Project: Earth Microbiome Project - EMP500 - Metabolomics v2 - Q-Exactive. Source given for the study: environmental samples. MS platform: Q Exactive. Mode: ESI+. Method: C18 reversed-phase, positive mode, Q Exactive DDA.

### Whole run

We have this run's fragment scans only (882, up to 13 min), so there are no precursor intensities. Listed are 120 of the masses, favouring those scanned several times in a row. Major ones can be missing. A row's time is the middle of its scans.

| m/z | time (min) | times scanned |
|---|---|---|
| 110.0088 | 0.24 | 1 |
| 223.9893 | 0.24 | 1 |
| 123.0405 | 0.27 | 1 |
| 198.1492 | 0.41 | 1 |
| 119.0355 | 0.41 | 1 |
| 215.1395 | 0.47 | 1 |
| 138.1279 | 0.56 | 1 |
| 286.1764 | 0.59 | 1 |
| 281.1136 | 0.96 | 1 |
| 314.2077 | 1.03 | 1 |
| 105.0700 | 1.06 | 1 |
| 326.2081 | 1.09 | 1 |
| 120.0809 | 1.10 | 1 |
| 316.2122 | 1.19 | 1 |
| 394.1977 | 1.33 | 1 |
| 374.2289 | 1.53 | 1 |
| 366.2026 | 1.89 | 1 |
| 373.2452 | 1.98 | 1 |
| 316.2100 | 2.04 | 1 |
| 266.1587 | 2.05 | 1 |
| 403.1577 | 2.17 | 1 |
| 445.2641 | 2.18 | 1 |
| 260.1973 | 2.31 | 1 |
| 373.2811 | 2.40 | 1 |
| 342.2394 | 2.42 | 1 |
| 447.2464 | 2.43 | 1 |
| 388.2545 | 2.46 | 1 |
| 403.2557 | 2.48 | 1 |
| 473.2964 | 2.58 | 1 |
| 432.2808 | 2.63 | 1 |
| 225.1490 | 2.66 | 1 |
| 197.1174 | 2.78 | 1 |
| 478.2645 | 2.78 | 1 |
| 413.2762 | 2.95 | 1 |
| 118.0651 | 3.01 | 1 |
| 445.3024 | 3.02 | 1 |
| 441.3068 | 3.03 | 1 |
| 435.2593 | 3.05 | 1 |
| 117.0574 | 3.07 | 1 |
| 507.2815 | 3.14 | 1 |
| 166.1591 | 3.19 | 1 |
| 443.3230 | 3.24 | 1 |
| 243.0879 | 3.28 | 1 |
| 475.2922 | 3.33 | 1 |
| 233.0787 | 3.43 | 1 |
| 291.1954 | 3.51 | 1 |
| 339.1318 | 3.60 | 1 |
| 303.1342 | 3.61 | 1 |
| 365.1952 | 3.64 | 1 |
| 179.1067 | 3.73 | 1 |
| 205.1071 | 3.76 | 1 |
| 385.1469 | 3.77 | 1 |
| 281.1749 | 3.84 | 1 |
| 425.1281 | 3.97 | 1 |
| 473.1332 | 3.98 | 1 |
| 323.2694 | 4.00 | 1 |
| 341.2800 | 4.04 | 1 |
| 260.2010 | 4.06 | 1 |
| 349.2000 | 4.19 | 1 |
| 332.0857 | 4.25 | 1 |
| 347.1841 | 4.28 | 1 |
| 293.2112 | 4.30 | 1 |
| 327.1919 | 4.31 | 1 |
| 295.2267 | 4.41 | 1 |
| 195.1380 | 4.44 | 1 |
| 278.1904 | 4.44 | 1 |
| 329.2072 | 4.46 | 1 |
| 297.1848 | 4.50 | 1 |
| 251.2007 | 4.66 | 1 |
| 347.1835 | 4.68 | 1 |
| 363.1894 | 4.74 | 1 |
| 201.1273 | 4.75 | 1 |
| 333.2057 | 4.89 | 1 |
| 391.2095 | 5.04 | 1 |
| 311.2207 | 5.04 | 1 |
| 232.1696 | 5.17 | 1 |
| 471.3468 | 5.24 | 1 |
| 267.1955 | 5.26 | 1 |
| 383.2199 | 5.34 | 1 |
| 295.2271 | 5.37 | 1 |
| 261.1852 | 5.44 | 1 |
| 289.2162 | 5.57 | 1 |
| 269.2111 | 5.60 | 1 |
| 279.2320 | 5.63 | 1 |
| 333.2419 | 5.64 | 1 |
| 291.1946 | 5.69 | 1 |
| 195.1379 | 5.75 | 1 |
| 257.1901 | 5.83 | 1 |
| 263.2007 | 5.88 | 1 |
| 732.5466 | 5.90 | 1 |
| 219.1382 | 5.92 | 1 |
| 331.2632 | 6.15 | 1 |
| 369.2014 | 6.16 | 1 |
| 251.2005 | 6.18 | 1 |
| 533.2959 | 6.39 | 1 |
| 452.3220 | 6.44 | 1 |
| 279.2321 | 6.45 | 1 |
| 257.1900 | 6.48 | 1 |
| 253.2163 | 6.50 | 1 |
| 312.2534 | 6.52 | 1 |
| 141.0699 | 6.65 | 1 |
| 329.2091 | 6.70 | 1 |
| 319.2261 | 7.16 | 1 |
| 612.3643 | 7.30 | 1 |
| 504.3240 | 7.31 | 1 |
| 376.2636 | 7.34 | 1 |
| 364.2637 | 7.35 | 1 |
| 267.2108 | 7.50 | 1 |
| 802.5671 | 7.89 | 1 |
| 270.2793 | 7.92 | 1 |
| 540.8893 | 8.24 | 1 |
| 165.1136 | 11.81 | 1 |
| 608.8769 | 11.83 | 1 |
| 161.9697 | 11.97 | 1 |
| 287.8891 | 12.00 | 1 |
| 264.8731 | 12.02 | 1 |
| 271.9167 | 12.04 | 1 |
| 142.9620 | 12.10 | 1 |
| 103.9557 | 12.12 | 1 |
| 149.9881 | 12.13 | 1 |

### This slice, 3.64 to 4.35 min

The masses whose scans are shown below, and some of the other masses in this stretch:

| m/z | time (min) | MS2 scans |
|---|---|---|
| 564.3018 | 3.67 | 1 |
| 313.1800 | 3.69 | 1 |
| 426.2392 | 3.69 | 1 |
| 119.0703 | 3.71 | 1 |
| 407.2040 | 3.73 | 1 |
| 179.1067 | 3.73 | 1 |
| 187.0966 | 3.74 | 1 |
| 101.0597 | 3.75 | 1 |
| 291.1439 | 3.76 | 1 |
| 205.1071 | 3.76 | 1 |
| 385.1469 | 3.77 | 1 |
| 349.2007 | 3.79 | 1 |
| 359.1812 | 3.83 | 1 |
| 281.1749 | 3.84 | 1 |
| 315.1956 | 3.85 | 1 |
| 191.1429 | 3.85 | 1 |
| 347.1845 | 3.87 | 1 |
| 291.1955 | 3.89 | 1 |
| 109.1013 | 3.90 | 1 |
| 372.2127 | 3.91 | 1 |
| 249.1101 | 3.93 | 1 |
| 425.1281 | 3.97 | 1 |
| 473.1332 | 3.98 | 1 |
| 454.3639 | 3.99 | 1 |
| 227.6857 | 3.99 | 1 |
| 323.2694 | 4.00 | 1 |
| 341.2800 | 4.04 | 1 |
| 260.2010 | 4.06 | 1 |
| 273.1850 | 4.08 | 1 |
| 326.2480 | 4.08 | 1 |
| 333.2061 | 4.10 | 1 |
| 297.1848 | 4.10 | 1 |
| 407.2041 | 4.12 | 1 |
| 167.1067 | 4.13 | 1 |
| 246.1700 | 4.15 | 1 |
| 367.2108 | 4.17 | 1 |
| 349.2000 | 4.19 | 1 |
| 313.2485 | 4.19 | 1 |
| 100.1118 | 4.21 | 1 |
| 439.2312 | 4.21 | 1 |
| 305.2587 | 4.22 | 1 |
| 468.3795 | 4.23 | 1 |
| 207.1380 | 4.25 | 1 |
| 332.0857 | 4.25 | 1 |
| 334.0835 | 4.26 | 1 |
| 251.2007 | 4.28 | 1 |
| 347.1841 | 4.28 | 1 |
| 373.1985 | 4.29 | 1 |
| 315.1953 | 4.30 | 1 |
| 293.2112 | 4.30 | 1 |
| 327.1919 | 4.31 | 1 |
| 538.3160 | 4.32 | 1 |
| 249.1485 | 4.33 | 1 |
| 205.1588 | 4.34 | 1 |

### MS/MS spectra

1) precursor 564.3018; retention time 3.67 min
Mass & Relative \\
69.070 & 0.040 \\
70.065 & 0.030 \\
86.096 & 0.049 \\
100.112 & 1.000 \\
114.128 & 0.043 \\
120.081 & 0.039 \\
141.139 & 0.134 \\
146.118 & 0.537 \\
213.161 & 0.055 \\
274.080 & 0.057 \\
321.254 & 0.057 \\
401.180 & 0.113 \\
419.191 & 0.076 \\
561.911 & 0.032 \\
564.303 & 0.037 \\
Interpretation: By mass alone: 146.118 C7H16NO2+, 141.139 C8H17N2+, 100.112 C6H14N+.

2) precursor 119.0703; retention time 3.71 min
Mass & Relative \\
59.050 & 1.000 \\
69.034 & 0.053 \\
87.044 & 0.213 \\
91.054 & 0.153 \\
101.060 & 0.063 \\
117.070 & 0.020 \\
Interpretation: Ion formula C5H11O3+; adduct and structure open.
Peaks: m/z 101.060 C5H9O2+ (loss of H2O) | m/z 87.044 C4H7O2+ (loss of CH4O) | m/z 69.034 C4H5O+ | m/z 59.050 C3H7O+ (loss of C2H4O2)

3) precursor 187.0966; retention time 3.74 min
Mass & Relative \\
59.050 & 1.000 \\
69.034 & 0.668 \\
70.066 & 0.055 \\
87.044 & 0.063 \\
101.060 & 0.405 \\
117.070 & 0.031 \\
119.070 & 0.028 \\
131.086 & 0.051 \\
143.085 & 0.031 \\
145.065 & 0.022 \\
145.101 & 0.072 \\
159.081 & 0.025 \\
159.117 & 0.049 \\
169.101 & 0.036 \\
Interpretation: Ion formula C9H15O4+; adduct and structure open.
Peaks: m/z 101.060 C5H9O2+ (loss of C4H6O2) | m/z 87.044 C4H7O2+ (loss of C5H8O2) | m/z 69.034 C4H5O+ (loss of C5H10O3) | m/z 59.050 C3H7O+ (loss of C6H8O3)

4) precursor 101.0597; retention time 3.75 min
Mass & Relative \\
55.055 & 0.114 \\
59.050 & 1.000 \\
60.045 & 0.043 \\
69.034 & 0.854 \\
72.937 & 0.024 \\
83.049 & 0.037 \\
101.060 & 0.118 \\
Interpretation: Ion formula C5H9O2+; adduct and structure open.
Peaks: m/z 101.060 C5H9O2+ precursor | m/z 69.034 C4H5O+ (loss of CH4O) | m/z 59.050 C3H7O+ (loss of C2H2O) | m/z 55.055 C4H7+ (loss of CH2O2)

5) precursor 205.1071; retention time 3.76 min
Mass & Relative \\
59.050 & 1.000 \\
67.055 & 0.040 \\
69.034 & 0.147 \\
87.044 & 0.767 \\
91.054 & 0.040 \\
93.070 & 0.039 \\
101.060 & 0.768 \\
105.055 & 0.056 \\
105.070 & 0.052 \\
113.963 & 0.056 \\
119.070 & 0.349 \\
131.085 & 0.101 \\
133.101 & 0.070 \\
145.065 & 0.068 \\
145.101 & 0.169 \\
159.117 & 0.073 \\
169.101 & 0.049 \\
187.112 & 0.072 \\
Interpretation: Likely formula C9H16O5 ([M+H]+, ion C9H17O5+).
Peaks: m/z 119.070 C5H11O3+ (loss of C4H6O2) | m/z 105.070 C8H9+ | m/z 105.055 C4H9O3+ (loss of C5H8O2) | m/z 101.060 C5H9O2+ (loss of C4H8O3) | m/z 87.044 C4H7O2+ (loss of C5H10O3) | m/z 69.034 C4H5O+ (loss of C5H12O4) | m/z 67.055 C5H7+ (loss of C4H10O5) | m/z 59.050 C3H7O+ (loss of C6H10O4)
Chance of each structure for C9H16O5 [M+H]+: [(2R)-4-methoxy-4-oxobutan-2-yl] (3R)-3-hydroxybutanoate, COC(=O)CC(C)OC(=O)CC(C)O (in silico) 11% | none of these 89%

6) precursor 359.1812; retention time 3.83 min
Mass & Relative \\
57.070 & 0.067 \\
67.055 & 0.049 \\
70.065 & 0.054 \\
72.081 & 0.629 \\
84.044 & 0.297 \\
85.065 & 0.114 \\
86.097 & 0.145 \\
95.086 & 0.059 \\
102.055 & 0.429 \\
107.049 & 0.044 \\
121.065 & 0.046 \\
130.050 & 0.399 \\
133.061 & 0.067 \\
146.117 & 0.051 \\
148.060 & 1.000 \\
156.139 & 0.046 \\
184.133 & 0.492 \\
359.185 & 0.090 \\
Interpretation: Likely formula C16H26N2O7 ([M+H]+, ion C16H27N2O7+). Likely class: Carboxylic acids and derivatives.
Peaks: m/z 359.185 C16H27N2O7+ precursor | m/z 184.133 C10H18NO2+ (loss of C6H9NO5) | m/z 156.139 C9H18NO+ | m/z 148.060 C5H10NO4+ | m/z 146.117 C7H16NO2+ | m/z 133.061 C4H9N2O3+ | m/z 130.050 C5H8NO3+ | m/z 121.065 C8H9O+ | m/z 107.049 C7H7O+ | m/z 102.055 C4H8NO2+ | m/z 95.086 C7H11+ | m/z 86.097 C5H12N+ | m/z 85.065 C5H9O+ | m/z 84.044 C4H6NO+ | m/z 72.081 C4H10N+ | m/z 70.065 C4H8N+ | m/z 67.055 C5H7+ | m/z 57.070 C4H9+

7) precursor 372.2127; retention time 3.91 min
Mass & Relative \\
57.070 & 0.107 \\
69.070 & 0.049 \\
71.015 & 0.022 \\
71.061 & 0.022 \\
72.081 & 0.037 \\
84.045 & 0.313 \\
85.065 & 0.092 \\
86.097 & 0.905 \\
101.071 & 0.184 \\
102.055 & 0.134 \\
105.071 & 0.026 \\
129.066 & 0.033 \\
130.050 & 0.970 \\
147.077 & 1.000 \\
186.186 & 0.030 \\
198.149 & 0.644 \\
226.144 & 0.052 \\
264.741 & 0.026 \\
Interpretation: Likely formula C17H29N3O6 ([M+H]+, ion C17H30N3O6+). Likely class: Carboxylic acids and derivatives.
Peaks: m/z 226.144 C12H20NO3+ (loss of C5H10N2O3) | m/z 198.149 C11H20NO2+ (loss of C6H10N2O4) | m/z 147.077 C5H11N2O3+ | m/z 130.050 C5H8NO3+ | m/z 102.055 C4H8NO2+ | m/z 101.071 C4H9N2O+ | m/z 86.097 C5H12N+ | m/z 85.065 C5H9O+ | m/z 84.045 C4H6NO+ | m/z 69.070 C5H9+ | m/z 57.070 C4H9+

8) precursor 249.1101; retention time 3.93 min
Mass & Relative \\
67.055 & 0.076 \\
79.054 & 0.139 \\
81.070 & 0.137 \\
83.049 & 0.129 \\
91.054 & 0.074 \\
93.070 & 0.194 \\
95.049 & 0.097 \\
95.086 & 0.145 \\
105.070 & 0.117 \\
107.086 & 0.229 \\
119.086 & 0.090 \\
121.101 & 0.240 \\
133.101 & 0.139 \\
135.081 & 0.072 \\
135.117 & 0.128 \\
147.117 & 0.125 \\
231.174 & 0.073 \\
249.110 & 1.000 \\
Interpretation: Likely formula C12H18O4 ([M+Na]+, ion C12H18NaO4+).
Peaks: m/z 249.110 C12H18NaO4+ precursor | m/z 147.117 C11H15+ (loss of CH3NaO4) | m/z 135.117 C10H15+ (loss of C2H3NaO4) | m/z 135.081 C9H11O+ (loss of C3H7NaO3) | m/z 133.101 C10H13+ (loss of C2H5NaO4) | m/z 121.101 C9H13+ (loss of C3H5NaO4) | m/z 119.086 C9H11+ (loss of C3H7NaO4) | m/z 107.086 C8H11+ (loss of C4H7NaO4) | m/z 105.070 C8H9+ (loss of C4H9NaO4) | m/z 95.086 C7H11+ (loss of C5H7NaO4) | m/z 95.049 C6H7O+ (loss of C6H11NaO3) | m/z 93.070 C7H9+ (loss of C5H9NaO4) | m/z 91.054 C7H7+ (loss of C5H11NaO4) | m/z 83.049 C5H7O+ (loss of C7H11NaO3) | m/z 81.070 C6H9+ (loss of C6H9NaO4) | m/z 79.054 C6H7+ (loss of C6H11NaO4) | m/z 67.055 C5H7+ (loss of C7H11NaO4)

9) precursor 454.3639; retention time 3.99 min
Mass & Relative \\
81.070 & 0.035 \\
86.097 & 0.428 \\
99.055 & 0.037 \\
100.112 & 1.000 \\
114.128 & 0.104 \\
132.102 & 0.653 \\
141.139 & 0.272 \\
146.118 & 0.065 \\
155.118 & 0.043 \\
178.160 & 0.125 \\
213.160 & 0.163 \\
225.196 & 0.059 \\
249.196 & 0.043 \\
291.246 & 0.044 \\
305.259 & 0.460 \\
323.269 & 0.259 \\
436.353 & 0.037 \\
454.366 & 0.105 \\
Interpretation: Tentative composition C25H48N3O4+.
Peaks: m/z 454.366 C25H48N3O4+ precursor | m/z 323.269 C19H35N2O2+ (loss of C6H13NO2) | m/z 305.259 C19H33N2O+ (loss of C6H15NO3) | m/z 249.196 C15H25N2O+ | m/z 225.196 C13H25N2O+ | m/z 213.160 C11H21N2O2+ | m/z 178.160 C12H20N+ | m/z 155.118 C8H15N2O+ | m/z 146.118 C7H16NO2+ | m/z 141.139 C8H17N2+ | m/z 132.102 C6H14NO2+ | m/z 114.128 C7H16N+ | m/z 100.112 C6H14N+ | m/z 86.097 C5H12N+

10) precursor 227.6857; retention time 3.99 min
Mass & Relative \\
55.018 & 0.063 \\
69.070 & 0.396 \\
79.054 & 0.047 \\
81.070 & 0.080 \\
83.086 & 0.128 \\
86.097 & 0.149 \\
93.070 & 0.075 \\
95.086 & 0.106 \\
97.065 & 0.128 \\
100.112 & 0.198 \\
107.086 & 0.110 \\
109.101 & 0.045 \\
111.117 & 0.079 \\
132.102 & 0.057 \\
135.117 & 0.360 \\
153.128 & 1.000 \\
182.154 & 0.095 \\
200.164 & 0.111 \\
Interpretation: Unknown.

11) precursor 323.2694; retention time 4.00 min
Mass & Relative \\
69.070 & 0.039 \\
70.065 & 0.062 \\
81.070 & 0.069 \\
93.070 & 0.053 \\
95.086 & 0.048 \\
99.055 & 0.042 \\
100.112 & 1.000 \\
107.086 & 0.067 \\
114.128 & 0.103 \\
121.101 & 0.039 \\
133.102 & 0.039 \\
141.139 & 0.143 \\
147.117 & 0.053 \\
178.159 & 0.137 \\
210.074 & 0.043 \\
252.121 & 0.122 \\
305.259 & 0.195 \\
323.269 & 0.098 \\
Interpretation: Ion formula C19H35N2O2+; adduct and structure open.
Peaks: m/z 323.269 C19H35N2O2+ precursor | m/z 305.259 C19H33N2O+ (loss of H2O) | m/z 178.159 C12H20N+ (loss of C7H15NO2) | m/z 147.117 C11H15+ (loss of C8H20N2O2) | m/z 141.139 C8H17N2+ (loss of C11H18O2) | m/z 114.128 C7H16N+ | m/z 107.086 C8H11+ | m/z 100.112 C6H14N+ | m/z 99.055 C4H7N2O+ | m/z 95.086 C7H11+ | m/z 93.070 C7H9+ | m/z 81.070 C6H9+ | m/z 70.065 C4H8N+

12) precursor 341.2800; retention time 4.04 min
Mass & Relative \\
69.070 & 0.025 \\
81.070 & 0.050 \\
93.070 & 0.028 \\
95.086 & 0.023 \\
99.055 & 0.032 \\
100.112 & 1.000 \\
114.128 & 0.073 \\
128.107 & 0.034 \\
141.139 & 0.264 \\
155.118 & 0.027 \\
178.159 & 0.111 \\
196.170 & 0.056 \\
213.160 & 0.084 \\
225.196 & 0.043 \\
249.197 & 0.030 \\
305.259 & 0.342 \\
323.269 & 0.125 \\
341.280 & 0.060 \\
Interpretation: Likely formula C19H36N2O3 ([M+H]+, ion C19H37N2O3+).
Peaks: m/z 341.280 C19H37N2O3+ precursor | m/z 323.269 C19H35N2O2+ (loss of H2O) | m/z 305.259 C19H33N2O+ (loss of 2 H2O) | m/z 225.196 C13H25N2O+ (loss of C6H12O2) | m/z 213.160 C11H21N2O2+ (loss of C8H16O) | m/z 196.170 C12H22NO+ (loss of C7H15NO2) | m/z 178.159 C12H20N+ (loss of C7H17NO3) | m/z 141.139 C8H17N2+ | m/z 114.128 C7H16N+ | m/z 100.112 C6H14N+ | m/z 81.070 C6H9+

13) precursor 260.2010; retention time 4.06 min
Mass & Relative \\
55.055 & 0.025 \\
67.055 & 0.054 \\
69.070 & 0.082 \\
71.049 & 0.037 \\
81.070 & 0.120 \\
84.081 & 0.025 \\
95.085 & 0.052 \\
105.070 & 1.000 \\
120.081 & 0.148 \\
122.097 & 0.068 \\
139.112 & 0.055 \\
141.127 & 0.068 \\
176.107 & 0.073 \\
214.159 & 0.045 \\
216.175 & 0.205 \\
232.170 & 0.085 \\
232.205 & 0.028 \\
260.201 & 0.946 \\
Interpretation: Ion formula C17H26NO+; adduct and structure open.
Peaks: m/z 260.201 C17H26NO+ precursor | m/z 232.170 C15H22NO+ (loss of C2H4) | m/z 216.175 C15H22N+ (loss of C2H4O) | m/z 214.159 C15H20N+ (loss of C2H6O) | m/z 176.107 C11H14NO+ (loss of C6H12) | m/z 141.127 C9H17O+ (loss of C8H9N) | m/z 139.112 C9H15O+ (loss of C8H11N) | m/z 122.097 C8H12N+ (loss of C9H14O) | m/z 120.081 C8H10N+ (loss of C9H16O) | m/z 105.070 C8H9+ (loss of C9H17NO) | m/z 95.085 C7H11+ (loss of C10H15NO) | m/z 81.070 C6H9+ (loss of C11H17NO) | m/z 69.070 C5H9+ (loss of C12H17NO) | m/z 67.055 C5H7+ (loss of C12H19NO)

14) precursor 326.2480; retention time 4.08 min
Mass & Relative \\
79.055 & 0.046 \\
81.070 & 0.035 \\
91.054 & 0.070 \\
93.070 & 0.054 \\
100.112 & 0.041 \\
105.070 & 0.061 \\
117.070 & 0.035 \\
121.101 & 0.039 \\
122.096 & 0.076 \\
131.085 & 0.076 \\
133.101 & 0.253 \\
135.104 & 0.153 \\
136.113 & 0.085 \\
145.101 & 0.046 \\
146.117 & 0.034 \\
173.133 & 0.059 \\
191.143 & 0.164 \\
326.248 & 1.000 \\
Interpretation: Ion formula C22H32NO+; adduct and structure open.
Peaks: m/z 326.248 C22H32NO+ precursor | m/z 191.143 C13H19O+ (loss of C9H13N) | m/z 173.133 C13H17+ (loss of C9H15NO) | m/z 145.101 C11H13+ (loss of C11H19NO) | m/z 136.113 C9H14N+ (loss of C13H18O) | m/z 135.104 C9H13N+• | m/z 133.101 C10H13+ (loss of C12H19NO) | m/z 131.085 C10H11+ (loss of C12H21NO) | m/z 122.096 C8H12N+ | m/z 121.101 C9H13+ | m/z 117.070 C9H9+ | m/z 105.070 C8H9+ | m/z 100.112 C6H14N+ | m/z 93.070 C7H9+ | m/z 91.054 C7H7+ | m/z 81.070 C6H9+ | m/z 79.055 C6H7+

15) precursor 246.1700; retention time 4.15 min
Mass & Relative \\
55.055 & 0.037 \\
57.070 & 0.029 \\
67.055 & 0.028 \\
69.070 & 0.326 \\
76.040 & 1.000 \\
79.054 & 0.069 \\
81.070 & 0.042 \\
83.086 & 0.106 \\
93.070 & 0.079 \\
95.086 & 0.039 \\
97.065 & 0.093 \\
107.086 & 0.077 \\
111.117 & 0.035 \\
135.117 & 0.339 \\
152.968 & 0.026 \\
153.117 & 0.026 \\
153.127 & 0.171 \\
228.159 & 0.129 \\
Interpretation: Ion formula C12H24NO4+; adduct and structure open. Likely class: Carboxylic acids and derivatives.
Peaks: m/z 228.159 C12H22NO3+ (loss of H2O) | m/z 153.127 C10H17O+ (loss of C2H7NO3) | m/z 135.117 C10H15+ | m/z 107.086 C8H11+ | m/z 97.065 C6H9O+ (loss of C6H15NO3) | m/z 93.070 C7H9+ | m/z 83.086 C6H11+ (loss of C6H13NO4) | m/z 81.070 C6H9+ (loss of C6H15NO4) | m/z 79.054 C6H7+ | m/z 76.040 C2H6NO2+ (loss of C10H18O2) | m/z 69.070 C5H9+ (loss of C7H15NO4)

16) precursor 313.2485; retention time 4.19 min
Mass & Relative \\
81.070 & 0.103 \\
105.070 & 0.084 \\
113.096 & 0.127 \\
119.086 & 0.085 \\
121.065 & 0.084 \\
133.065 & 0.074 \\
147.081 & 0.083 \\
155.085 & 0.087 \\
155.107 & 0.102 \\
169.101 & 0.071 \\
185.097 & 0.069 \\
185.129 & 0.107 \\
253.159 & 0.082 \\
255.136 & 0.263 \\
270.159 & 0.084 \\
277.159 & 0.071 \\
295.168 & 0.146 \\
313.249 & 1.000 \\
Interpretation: Tentative composition C17H33N2O3+. This scan alone may not settle the call.
Peaks: m/z 313.249 C17H33N2O3+ precursor | m/z 185.129 C9H17N2O2+ (loss of C8H16O) | m/z 169.101 C13H13+ | m/z 155.107 C9H15O2+ (loss of C8H18N2O) | m/z 155.085 C12H11+ | m/z 147.081 C10H11O+ | m/z 133.065 C9H9O+ | m/z 121.065 C8H9O+ | m/z 119.086 C9H11+ | m/z 113.096 C7H13O+ | m/z 105.070 C8H9+ | m/z 81.070 C6H9+

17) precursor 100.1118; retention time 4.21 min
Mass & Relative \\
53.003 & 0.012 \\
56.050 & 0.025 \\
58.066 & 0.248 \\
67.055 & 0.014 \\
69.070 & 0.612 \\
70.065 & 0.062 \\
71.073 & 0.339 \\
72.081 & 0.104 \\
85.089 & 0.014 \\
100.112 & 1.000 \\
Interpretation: Likely formula C6H13N ([M+H]+, ion C6H14N+).
Peaks: m/z 100.112 C6H14N+ precursor | m/z 72.081 C4H10N+ (loss of C2H4) | m/z 70.065 C4H8N+ (loss of C2H6) | m/z 69.070 C5H9+ (loss of CH5N) | m/z 58.066 C3H8N+ (loss of C3H6) | m/z 56.050 C3H6N+ (loss of C3H8)

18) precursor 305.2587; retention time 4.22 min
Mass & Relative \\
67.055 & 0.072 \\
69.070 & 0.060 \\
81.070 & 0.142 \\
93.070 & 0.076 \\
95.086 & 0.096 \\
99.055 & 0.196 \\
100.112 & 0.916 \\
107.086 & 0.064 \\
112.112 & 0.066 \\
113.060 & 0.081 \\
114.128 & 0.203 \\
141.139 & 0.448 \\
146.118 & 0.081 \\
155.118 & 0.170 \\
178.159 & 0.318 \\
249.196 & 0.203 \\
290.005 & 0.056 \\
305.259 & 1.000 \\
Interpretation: Tentative composition C19H33N2O+.
Peaks: m/z 305.259 C19H33N2O+ precursor | m/z 249.196 C15H25N2O+ (loss of C4H8) | m/z 178.159 C12H20N+ (loss of C7H13NO) | m/z 155.118 C8H15N2O+ (loss of C11H18) | m/z 141.139 C8H17N2+ (loss of C11H16O) | m/z 114.128 C7H16N+ (loss of C12H17NO) | m/z 112.112 C7H14N+ (loss of C12H19NO) | m/z 107.086 C8H11+ (loss of C11H22N2O) | m/z 100.112 C6H14N+ | m/z 99.055 C4H7N2O+ | m/z 95.086 C7H11+ | m/z 93.070 C7H9+ | m/z 81.070 C6H9+ | m/z 69.070 C5H9+ | m/z 67.055 C5H7+

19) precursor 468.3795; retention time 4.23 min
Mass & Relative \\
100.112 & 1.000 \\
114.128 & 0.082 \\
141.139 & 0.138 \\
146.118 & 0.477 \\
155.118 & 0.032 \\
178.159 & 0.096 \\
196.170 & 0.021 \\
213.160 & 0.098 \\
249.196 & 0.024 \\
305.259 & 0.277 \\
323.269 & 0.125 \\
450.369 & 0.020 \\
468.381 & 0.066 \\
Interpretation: Tentative composition C26H50N3O4+.
Peaks: m/z 468.381 C26H50N3O4+ precursor | m/z 323.269 C19H35N2O2+ (loss of C7H15NO2) | m/z 305.259 C19H33N2O+ (loss of C7H17NO3) | m/z 213.160 C11H21N2O2+ | m/z 178.159 C12H20N+ | m/z 146.118 C7H16NO2+ | m/z 141.139 C8H17N2+ | m/z 114.128 C7H16N+ | m/z 100.112 C6H14N+

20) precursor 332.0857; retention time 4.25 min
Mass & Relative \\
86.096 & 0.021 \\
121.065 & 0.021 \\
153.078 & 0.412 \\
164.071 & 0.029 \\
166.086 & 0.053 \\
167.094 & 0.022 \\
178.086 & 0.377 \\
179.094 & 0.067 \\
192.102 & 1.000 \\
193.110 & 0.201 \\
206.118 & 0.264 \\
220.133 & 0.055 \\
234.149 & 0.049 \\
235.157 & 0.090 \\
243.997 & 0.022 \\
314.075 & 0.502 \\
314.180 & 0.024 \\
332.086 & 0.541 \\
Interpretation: Likely formula C14H22BrNO3 ([M+H]+, ion C14H23BrNO3+).
Peaks: m/z 332.086 C14H23BrNO3+ precursor | m/z 314.075 C14H21BrNO2+ (loss of H2O) | m/z 234.149 C14H20NO2+ | m/z 220.133 C13H18NO2+ | m/z 206.118 C12H16NO2+ | m/z 193.110 C11H15NO2+• | m/z 192.102 C11H14NO2+ | m/z 178.086 C10H12NO2+ | m/z 166.086 C9H12NO2+ (loss of C5H11BrO) | m/z 153.078 C8H11NO2+•

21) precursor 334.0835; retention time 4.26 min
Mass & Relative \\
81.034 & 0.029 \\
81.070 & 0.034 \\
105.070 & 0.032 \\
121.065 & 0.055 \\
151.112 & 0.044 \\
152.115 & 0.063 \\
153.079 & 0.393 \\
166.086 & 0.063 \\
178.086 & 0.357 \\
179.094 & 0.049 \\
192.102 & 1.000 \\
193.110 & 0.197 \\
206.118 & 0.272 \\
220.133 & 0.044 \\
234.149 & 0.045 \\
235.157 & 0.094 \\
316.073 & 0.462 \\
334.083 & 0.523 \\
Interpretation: Precursor loses H2O to 316.073. By mass alone: 121.065 C8H9O+. Formula candidates: C17H17ClNO4+ 0.35; C13H17N3NaO4S+ 0.12.

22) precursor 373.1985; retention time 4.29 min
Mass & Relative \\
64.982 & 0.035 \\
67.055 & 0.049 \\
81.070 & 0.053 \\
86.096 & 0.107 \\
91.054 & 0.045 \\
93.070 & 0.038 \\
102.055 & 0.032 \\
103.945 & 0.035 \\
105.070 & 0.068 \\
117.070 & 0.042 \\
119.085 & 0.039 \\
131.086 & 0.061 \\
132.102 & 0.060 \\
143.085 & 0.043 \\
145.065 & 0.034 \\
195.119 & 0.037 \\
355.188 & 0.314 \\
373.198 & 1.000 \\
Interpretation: Precursor loses H2O to 355.188. By mass alone: 143.085 C11H11+, 132.102 C6H14NO2+, 131.086 C10H11+, 117.070 C9H9+, 105.070 C8H9+, 102.055 C4H8NO2+, 93.070 C7H9+, 91.054 C7H7+, 86.096 C5H12N+, 81.070 C6H9+, 67.055 C5H7+.

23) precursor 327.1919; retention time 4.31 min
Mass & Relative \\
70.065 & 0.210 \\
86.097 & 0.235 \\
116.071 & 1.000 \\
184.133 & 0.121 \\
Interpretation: Likely formula C16H26N2O5 ([M+H]+, ion C16H27N2O5+). Likely class: Carboxylic acids and derivatives.
Peaks: m/z 184.133 C10H18NO2+ (loss of C6H9NO3) | m/z 116.071 C5H10NO2+ | m/z 86.097 C5H12N+ | m/z 70.065 C4H8N+

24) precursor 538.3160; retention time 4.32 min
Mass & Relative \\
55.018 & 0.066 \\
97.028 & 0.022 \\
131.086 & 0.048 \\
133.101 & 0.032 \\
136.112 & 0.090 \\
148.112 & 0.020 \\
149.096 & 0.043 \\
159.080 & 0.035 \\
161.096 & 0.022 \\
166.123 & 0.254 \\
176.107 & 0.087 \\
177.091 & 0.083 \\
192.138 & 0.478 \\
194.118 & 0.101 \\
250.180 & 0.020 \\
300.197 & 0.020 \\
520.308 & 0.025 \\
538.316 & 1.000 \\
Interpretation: The ion is best explained as C32H44NO6+.
Peaks: m/z 538.316 C32H44NO6+ precursor | m/z 300.197 C19H26NO2+ | m/z 250.180 C15H24NO2+ | m/z 194.118 C11H16NO2+ | m/z 192.138 C12H18NO+ | m/z 177.091 C11H13O2+ | m/z 176.107 C11H14NO+ | m/z 166.123 C10H16NO+ | m/z 161.096 C11H13O+ | m/z 159.080 C11H11O+ | m/z 149.096 C10H13O+ | m/z 148.112 C10H14N+ | m/z 136.112 C9H14N+ | m/z 133.101 C10H13+ | m/z 131.086 C10H11+ | m/z 97.028 C5H5O2+ | m/z 55.018 C3H3O+

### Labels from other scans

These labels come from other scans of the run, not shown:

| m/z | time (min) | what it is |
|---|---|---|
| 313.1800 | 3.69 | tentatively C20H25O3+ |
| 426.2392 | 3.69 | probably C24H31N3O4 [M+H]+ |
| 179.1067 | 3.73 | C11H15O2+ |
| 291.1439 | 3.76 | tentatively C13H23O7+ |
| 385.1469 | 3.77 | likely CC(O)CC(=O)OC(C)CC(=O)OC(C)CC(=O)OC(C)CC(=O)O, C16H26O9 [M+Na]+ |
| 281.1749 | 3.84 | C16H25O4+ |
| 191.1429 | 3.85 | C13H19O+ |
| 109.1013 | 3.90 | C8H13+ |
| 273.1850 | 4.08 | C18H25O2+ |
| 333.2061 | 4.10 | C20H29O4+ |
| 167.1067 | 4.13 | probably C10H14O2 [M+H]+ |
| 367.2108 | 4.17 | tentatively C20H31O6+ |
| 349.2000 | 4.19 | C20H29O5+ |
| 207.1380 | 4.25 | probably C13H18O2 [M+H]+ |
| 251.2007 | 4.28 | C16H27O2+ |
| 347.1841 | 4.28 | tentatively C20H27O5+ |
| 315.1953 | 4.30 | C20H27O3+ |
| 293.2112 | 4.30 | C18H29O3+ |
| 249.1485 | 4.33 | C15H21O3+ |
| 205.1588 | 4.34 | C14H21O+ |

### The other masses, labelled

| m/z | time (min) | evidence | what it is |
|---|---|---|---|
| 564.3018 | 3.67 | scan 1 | unknown |
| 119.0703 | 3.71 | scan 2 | C5H11O3+ |
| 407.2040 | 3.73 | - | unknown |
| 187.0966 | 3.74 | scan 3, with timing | probably [M+H-H2O]+ of the molecule that gives 205.1071 (C9H16O5) |
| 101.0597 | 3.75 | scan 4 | C5H9O2+ |
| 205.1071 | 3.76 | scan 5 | probably C9H16O5 [M+H]+ |
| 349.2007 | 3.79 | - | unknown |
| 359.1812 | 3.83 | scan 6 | probably C16H26N2O7 [M+H]+ |
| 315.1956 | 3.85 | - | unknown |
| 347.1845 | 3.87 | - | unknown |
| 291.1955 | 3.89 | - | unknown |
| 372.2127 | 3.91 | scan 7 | probably C17H29N3O6 [M+H]+ |
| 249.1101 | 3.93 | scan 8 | probably C12H18O4 [M+Na]+ |
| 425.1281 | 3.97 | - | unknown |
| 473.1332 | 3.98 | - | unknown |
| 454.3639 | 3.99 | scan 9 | tentatively C25H48N3O4+ |
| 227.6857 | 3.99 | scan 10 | unknown |
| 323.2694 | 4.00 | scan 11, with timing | probably [M+H-H2O]+ of the molecule that gives 341.2800 (C19H36N2O3) |
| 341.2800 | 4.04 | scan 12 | probably C19H36N2O3 [M+H]+ |
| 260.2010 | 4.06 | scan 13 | C17H26NO+ |
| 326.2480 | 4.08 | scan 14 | C22H32NO+ |
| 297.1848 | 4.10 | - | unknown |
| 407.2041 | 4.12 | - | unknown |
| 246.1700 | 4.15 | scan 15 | C12H24NO4+ |
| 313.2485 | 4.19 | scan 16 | tentatively C17H33N2O3+ |
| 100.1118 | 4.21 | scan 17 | probably C6H13N [M+H]+ |
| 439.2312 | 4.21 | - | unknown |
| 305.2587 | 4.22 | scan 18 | tentatively C19H33N2O+ |
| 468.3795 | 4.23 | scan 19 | tentatively C26H50N3O4+ |
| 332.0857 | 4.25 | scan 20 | probably C14H22BrNO3 [M+H]+ |
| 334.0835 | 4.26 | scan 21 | unknown |
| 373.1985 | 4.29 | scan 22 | unknown |
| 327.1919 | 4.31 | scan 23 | probably C16H26N2O5 [M+H]+ |
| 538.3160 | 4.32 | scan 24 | C32H44NO6+ |

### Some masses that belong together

- At 3.76 min, 2 masses probably come from one molecule, C9H16O5: 205.1071 [M+H]+ and 187.0966 [M+H-H2O]+.
- At 4.04 min, 2 masses probably come from one molecule, C19H36N2O3: 341.2800 [M+H]+ and 323.2694 [M+H-H2O]+.